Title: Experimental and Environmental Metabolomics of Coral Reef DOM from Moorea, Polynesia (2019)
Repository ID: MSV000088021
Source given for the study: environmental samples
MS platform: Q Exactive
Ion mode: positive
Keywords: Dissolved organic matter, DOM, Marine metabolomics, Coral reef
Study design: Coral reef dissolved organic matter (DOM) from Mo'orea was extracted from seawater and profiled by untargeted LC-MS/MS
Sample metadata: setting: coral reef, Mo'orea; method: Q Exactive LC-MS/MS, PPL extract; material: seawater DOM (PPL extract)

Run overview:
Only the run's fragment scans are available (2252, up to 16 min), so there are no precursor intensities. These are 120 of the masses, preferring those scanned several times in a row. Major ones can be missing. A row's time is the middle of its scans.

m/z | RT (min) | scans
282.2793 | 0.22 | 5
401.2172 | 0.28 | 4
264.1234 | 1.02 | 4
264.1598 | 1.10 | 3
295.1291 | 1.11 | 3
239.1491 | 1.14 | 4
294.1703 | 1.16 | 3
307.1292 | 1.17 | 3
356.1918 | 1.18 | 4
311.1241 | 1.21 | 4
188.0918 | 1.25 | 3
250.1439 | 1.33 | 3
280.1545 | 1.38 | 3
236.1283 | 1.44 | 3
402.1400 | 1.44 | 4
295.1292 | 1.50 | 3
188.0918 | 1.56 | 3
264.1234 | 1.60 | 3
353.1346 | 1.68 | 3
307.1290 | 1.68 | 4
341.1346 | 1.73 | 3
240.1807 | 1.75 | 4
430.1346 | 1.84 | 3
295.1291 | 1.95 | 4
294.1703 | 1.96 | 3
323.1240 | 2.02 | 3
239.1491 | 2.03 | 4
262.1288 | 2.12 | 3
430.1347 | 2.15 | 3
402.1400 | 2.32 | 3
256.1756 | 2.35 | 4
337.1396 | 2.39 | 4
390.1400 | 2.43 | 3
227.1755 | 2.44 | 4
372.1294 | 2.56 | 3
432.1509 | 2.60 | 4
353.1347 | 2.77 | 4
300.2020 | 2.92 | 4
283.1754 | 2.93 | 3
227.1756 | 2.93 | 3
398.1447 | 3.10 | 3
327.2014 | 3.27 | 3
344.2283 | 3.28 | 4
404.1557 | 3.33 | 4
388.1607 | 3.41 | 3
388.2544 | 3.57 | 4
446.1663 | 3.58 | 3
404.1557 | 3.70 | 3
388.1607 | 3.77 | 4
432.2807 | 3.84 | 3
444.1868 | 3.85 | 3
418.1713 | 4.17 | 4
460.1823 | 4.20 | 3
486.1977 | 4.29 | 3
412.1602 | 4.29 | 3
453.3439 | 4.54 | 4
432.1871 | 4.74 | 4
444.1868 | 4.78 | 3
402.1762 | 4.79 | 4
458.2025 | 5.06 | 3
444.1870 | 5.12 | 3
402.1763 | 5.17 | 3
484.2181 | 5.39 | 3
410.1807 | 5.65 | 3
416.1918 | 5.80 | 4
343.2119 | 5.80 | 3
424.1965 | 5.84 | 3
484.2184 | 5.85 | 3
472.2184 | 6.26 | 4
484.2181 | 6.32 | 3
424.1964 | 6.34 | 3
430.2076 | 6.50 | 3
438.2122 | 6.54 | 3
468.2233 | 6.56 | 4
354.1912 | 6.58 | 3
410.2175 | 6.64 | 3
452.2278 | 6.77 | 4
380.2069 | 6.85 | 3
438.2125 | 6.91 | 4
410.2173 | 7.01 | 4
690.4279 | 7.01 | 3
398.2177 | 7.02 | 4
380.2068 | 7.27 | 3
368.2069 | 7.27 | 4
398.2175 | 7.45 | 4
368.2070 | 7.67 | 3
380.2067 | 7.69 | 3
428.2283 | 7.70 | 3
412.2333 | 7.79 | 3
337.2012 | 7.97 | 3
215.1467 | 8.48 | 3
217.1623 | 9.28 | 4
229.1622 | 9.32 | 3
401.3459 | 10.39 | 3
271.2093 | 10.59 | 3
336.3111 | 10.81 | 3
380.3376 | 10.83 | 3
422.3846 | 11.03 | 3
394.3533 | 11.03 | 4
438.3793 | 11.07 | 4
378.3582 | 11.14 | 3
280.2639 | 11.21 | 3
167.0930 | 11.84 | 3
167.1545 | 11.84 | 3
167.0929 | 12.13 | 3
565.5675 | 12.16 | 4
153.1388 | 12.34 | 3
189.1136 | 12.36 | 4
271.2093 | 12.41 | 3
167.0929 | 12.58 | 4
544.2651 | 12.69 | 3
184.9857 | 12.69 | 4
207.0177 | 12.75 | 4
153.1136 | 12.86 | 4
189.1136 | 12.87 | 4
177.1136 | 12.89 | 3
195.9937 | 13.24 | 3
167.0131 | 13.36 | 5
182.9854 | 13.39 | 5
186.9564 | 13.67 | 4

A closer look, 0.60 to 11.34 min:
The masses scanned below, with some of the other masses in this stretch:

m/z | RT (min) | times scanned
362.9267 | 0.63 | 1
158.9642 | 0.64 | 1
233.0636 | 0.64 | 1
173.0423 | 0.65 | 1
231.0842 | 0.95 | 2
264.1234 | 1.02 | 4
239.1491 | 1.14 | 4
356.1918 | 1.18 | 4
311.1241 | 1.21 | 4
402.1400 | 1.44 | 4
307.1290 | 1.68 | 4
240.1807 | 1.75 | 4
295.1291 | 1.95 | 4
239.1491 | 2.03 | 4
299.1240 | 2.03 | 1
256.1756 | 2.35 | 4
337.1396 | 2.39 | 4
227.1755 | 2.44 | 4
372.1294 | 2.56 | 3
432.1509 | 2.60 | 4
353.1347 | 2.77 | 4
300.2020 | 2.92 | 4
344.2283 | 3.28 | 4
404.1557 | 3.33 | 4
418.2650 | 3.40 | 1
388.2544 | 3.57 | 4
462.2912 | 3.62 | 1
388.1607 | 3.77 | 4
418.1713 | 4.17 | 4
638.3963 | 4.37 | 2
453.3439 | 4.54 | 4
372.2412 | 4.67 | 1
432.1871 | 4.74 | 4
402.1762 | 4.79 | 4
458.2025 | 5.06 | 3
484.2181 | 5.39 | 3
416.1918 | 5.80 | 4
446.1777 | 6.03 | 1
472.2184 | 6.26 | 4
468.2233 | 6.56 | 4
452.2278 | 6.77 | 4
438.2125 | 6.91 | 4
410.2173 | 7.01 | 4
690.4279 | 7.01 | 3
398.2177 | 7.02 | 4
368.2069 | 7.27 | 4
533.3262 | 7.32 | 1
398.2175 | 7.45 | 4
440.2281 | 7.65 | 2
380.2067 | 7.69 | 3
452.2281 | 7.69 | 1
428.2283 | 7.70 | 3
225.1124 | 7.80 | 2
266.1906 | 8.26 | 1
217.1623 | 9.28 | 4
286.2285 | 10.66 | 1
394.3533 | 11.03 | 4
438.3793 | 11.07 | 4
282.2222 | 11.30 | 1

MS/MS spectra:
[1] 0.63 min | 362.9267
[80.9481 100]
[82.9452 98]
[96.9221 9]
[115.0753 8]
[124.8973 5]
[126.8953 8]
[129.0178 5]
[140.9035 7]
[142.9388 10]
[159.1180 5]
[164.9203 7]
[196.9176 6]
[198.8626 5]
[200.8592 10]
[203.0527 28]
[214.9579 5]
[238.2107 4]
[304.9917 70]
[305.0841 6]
Likely salt cluster ion.

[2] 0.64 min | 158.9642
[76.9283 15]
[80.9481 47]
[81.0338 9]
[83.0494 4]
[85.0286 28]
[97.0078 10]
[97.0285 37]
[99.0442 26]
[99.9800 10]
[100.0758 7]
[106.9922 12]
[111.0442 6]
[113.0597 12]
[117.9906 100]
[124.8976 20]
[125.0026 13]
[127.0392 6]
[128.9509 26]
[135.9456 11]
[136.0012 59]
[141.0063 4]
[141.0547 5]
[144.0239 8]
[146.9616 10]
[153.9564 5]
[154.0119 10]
Likely salt cluster ion. A better scan would help confirm this.

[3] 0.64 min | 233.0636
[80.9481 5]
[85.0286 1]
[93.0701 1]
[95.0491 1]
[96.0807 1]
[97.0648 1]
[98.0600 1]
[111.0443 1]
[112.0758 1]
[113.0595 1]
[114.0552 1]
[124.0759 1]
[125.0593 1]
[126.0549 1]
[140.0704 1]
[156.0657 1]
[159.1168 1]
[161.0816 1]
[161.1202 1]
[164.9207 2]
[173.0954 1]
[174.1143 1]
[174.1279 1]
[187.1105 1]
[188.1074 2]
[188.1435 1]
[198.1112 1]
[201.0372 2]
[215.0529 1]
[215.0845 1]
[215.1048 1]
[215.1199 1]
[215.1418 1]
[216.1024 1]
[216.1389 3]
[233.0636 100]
Ion formula probably C7H14NaO7+. This spectrum alone may not be enough to confirm it.

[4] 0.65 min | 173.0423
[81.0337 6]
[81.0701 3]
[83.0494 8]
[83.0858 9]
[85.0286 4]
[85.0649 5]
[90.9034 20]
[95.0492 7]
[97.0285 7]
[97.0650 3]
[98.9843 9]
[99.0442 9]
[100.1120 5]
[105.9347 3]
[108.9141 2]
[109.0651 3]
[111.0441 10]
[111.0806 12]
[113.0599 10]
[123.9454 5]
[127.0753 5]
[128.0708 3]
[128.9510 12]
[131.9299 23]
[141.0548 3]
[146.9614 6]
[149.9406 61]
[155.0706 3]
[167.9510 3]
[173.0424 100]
No annotation.

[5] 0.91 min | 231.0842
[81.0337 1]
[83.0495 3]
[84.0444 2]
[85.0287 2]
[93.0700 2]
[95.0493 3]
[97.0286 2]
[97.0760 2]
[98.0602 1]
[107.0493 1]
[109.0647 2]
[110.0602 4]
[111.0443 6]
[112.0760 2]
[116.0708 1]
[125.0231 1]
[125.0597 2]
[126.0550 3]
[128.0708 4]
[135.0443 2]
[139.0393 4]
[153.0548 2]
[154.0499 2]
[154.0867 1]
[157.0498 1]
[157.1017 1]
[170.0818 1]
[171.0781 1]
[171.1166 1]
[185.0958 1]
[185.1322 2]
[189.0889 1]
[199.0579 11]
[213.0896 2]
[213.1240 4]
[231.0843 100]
Likely formula C8H16O6 ([M+Na]+, ion C8H16NaO6+).

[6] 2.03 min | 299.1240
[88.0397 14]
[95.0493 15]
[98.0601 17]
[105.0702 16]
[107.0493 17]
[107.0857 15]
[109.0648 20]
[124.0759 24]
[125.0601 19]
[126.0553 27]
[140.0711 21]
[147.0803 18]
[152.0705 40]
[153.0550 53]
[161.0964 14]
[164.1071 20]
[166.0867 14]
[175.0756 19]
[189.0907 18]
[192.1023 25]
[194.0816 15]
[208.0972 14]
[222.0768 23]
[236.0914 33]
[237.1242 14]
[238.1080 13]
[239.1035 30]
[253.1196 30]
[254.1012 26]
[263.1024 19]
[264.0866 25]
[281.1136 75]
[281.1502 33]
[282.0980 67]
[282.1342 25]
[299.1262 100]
Composition C13H19N2O6+; not identified further.

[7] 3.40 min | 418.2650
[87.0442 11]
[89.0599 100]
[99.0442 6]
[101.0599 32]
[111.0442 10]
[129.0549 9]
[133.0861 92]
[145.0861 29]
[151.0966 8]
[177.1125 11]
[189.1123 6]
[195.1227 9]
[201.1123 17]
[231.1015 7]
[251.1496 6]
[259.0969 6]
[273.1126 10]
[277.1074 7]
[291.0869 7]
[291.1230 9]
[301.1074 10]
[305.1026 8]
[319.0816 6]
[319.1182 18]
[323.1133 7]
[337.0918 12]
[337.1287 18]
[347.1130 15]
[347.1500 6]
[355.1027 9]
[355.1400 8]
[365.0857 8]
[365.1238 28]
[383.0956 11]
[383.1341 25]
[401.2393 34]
Likely formula C17H36O10 ([M+NH4]+, ion C17H40NO10+).

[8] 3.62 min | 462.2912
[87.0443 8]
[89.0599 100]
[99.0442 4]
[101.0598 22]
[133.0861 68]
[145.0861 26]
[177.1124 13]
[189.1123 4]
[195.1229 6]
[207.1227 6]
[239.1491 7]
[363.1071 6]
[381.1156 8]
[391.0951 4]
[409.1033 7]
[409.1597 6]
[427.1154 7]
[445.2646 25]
Likely formula C19H40O11 ([M+NH4]+, ion C19H44NO11+).

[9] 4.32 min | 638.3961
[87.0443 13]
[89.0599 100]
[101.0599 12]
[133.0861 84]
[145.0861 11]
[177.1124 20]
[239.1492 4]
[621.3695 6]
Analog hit: HO-PEG13-OH | OCCOCCOCCOCCOCCOCCOCCOCCOCCOCCOCCOCCOCCO | [M+NH4]+ | delta +30.0106 | +CH2O. So [M+NH4]+ of C27H56O15. Treat the relationship as a lead only.

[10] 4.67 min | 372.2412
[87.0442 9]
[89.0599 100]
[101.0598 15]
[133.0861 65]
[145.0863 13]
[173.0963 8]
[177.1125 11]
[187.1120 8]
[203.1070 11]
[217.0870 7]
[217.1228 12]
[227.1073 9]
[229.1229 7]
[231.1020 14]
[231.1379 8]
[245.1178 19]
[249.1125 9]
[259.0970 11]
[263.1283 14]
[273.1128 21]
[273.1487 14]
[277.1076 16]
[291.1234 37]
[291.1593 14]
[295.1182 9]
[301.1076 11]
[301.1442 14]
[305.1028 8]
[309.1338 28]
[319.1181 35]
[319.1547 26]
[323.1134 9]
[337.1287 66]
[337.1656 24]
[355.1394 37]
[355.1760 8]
Small ions: 145.0863 C7H13O3+, 133.0861 C6H13O3+, 101.0598 C5H9O2+, 89.0599 C4H9O2+, 87.0442 C4H7O2+.

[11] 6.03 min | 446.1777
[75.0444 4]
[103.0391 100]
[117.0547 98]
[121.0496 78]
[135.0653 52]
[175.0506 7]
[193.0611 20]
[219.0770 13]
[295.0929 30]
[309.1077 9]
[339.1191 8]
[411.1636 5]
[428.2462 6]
Ranked ion formulas (unconfirmed): C18H28N3O10+ 0.87. Small ions: 135.0653 C5H11O4+, 121.0496 C4H9O4+, 117.0547 C5H9O3+, 103.0391 C4H7O3+.

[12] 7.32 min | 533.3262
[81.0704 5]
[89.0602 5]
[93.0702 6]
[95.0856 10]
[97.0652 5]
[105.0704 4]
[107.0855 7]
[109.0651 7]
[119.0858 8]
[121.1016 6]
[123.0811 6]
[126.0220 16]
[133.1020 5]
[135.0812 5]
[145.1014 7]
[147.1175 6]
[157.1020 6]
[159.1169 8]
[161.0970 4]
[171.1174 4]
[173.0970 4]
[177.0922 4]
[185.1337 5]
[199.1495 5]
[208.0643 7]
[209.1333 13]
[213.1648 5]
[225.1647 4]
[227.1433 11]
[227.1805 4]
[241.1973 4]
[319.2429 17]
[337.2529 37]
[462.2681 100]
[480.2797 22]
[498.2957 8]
[M+NH4]+ of C26H45NO7S. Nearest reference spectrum Taurocholic acid, CC(CCC(=O)NCCS(=O)(=O)O)C1CCC2C3C(O)CC4CC(O)CCC4(C)C3CC(O)C12C; the fit is partial, so an isomer is as likely.

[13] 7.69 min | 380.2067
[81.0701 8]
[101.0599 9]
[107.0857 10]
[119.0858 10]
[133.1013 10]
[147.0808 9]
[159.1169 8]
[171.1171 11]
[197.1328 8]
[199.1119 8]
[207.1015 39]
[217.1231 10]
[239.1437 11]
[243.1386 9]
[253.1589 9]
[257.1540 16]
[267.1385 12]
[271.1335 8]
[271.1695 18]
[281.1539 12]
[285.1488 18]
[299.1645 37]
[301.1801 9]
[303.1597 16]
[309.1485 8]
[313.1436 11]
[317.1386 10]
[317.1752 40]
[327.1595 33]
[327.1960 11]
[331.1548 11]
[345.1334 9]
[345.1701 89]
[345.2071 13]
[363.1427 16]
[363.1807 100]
Likely formula C20H26O6 ([M+NH4]+, ion C20H30NO6+).

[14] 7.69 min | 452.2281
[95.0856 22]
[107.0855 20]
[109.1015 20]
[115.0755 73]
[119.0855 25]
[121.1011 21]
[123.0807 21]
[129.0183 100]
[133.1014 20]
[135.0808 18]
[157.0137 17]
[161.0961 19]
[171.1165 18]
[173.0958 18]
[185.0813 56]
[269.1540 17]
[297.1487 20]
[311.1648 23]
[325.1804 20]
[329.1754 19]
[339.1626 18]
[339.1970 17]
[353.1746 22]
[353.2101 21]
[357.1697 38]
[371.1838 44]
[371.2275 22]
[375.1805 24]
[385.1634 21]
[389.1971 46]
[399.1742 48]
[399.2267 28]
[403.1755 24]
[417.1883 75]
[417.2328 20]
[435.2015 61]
Composition C23H34NO8+; not identified further.

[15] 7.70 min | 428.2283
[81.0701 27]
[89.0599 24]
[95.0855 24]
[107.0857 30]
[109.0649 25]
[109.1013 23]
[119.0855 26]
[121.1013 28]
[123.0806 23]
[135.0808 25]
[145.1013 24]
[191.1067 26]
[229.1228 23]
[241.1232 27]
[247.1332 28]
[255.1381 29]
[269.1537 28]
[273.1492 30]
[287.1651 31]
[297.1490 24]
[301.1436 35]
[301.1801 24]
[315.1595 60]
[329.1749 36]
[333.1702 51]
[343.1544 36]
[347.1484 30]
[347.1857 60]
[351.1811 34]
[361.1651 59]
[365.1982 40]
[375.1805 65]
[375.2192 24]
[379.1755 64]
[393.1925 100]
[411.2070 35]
Likely formula C21H30O8 ([M+NH4]+, ion C21H34NO8+).

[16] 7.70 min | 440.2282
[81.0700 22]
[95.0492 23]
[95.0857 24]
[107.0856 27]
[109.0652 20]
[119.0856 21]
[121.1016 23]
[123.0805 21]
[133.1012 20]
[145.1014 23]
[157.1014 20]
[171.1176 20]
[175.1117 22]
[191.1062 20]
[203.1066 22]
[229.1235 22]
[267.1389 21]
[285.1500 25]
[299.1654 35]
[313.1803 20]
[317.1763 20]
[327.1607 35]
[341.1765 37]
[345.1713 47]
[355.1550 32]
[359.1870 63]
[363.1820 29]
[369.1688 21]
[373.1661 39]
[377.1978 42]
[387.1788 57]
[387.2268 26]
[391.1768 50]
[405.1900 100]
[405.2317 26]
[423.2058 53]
Composition C22H34NO8+; not identified further.

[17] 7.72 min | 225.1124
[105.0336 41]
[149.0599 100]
Composition C12H17O4+; not identified further. Class: Benzene and substituted derivatives.

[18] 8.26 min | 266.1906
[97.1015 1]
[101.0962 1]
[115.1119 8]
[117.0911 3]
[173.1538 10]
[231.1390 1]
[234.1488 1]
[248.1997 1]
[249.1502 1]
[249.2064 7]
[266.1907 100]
Small ions: 173.1538 C10H21O2+, 117.0911 C6H13O2+, 115.1119 C7H15O+, 101.0962 C6H13O+.

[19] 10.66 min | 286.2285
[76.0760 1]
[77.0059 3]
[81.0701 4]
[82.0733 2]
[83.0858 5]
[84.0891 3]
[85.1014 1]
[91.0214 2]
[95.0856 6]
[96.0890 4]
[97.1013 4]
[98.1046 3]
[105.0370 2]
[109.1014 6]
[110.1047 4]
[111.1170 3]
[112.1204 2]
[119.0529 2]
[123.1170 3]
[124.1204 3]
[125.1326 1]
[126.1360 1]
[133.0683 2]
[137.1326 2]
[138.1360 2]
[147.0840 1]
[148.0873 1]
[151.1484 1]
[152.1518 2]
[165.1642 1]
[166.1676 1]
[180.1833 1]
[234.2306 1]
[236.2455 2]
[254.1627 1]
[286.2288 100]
Small ions: 109.1014 C8H13+, 97.1013 C7H13+, 95.0856 C7H11+, 83.0858 C6H11+, 81.0701 C6H9+.

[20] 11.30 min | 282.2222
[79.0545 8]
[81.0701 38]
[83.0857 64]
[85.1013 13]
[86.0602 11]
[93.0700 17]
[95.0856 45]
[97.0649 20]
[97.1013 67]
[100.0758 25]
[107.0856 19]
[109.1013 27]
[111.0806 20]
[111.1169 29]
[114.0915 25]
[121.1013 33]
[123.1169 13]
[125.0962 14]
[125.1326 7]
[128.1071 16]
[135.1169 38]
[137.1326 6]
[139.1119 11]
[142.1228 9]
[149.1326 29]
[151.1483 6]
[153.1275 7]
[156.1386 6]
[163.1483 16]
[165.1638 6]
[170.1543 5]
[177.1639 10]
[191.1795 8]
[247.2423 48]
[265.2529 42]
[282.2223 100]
Ion formula probably C20H28N+. This spectrum alone may not be enough to confirm it.

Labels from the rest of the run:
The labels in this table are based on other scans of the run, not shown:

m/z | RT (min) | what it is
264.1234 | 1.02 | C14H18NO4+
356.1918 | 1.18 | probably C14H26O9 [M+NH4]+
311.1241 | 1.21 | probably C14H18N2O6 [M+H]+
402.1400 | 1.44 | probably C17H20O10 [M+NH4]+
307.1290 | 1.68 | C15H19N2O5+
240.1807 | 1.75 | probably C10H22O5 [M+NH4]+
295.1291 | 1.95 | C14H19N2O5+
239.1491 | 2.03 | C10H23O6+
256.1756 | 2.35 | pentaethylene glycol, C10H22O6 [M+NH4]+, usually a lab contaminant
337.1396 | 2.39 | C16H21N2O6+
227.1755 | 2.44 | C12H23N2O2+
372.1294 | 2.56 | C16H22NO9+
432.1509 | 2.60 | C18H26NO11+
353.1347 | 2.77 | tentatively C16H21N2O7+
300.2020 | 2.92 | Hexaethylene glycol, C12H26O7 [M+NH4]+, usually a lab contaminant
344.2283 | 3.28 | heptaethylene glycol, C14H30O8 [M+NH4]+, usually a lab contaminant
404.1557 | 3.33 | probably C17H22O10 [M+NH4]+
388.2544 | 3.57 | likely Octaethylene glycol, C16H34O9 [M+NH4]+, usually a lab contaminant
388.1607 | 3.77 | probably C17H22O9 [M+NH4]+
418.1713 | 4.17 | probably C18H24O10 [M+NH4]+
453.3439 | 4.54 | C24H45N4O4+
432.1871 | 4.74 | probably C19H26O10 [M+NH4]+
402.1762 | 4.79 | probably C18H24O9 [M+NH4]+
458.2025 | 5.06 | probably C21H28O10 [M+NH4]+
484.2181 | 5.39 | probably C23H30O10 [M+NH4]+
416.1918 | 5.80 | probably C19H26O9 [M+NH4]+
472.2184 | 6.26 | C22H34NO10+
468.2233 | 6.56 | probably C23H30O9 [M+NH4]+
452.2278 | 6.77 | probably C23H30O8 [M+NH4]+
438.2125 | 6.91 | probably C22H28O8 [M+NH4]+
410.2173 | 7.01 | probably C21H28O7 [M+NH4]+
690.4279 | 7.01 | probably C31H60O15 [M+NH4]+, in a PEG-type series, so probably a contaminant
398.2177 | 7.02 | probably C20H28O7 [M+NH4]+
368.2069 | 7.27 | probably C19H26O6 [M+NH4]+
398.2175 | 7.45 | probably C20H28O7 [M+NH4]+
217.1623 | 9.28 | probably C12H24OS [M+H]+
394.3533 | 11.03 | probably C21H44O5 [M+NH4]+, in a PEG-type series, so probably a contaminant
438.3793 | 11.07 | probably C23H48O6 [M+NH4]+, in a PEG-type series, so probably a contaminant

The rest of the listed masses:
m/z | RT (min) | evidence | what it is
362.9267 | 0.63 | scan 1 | probably a salt cluster ion
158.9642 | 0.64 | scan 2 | probably a salt cluster ion
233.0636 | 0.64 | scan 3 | tentatively C7H14NaO7+
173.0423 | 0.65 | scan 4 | unassigned
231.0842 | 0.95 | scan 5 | probably C8H16O6 [M+Na]+
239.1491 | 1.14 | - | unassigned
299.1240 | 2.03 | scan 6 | C13H19N2O6+
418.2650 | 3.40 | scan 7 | probably C17H36O10 [M+NH4]+, in a PEG-type series, so probably a contaminant
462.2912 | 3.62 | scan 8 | probably C19H40O11 [M+NH4]+, in a PEG-type series, so probably a contaminant
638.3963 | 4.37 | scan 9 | probably C27H56O15 [M+NH4]+, in a PEG-type series, so probably a contaminant
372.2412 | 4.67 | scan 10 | unassigned
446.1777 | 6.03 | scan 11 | unassigned
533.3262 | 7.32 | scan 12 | tentatively Taurocholic acid or an isomer, C26H45NO7S [M+NH4]+
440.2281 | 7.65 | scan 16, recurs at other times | C22H34NO8+ (perhaps background, or a peak's tail)
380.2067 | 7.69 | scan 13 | probably C20H26O6 [M+NH4]+
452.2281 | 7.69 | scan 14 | C23H34NO8+
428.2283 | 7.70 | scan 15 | probably C21H30O8 [M+NH4]+
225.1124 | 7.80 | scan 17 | C12H17O4+
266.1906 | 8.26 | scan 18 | unassigned
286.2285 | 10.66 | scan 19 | unassigned
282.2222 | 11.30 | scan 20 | tentatively C20H28N+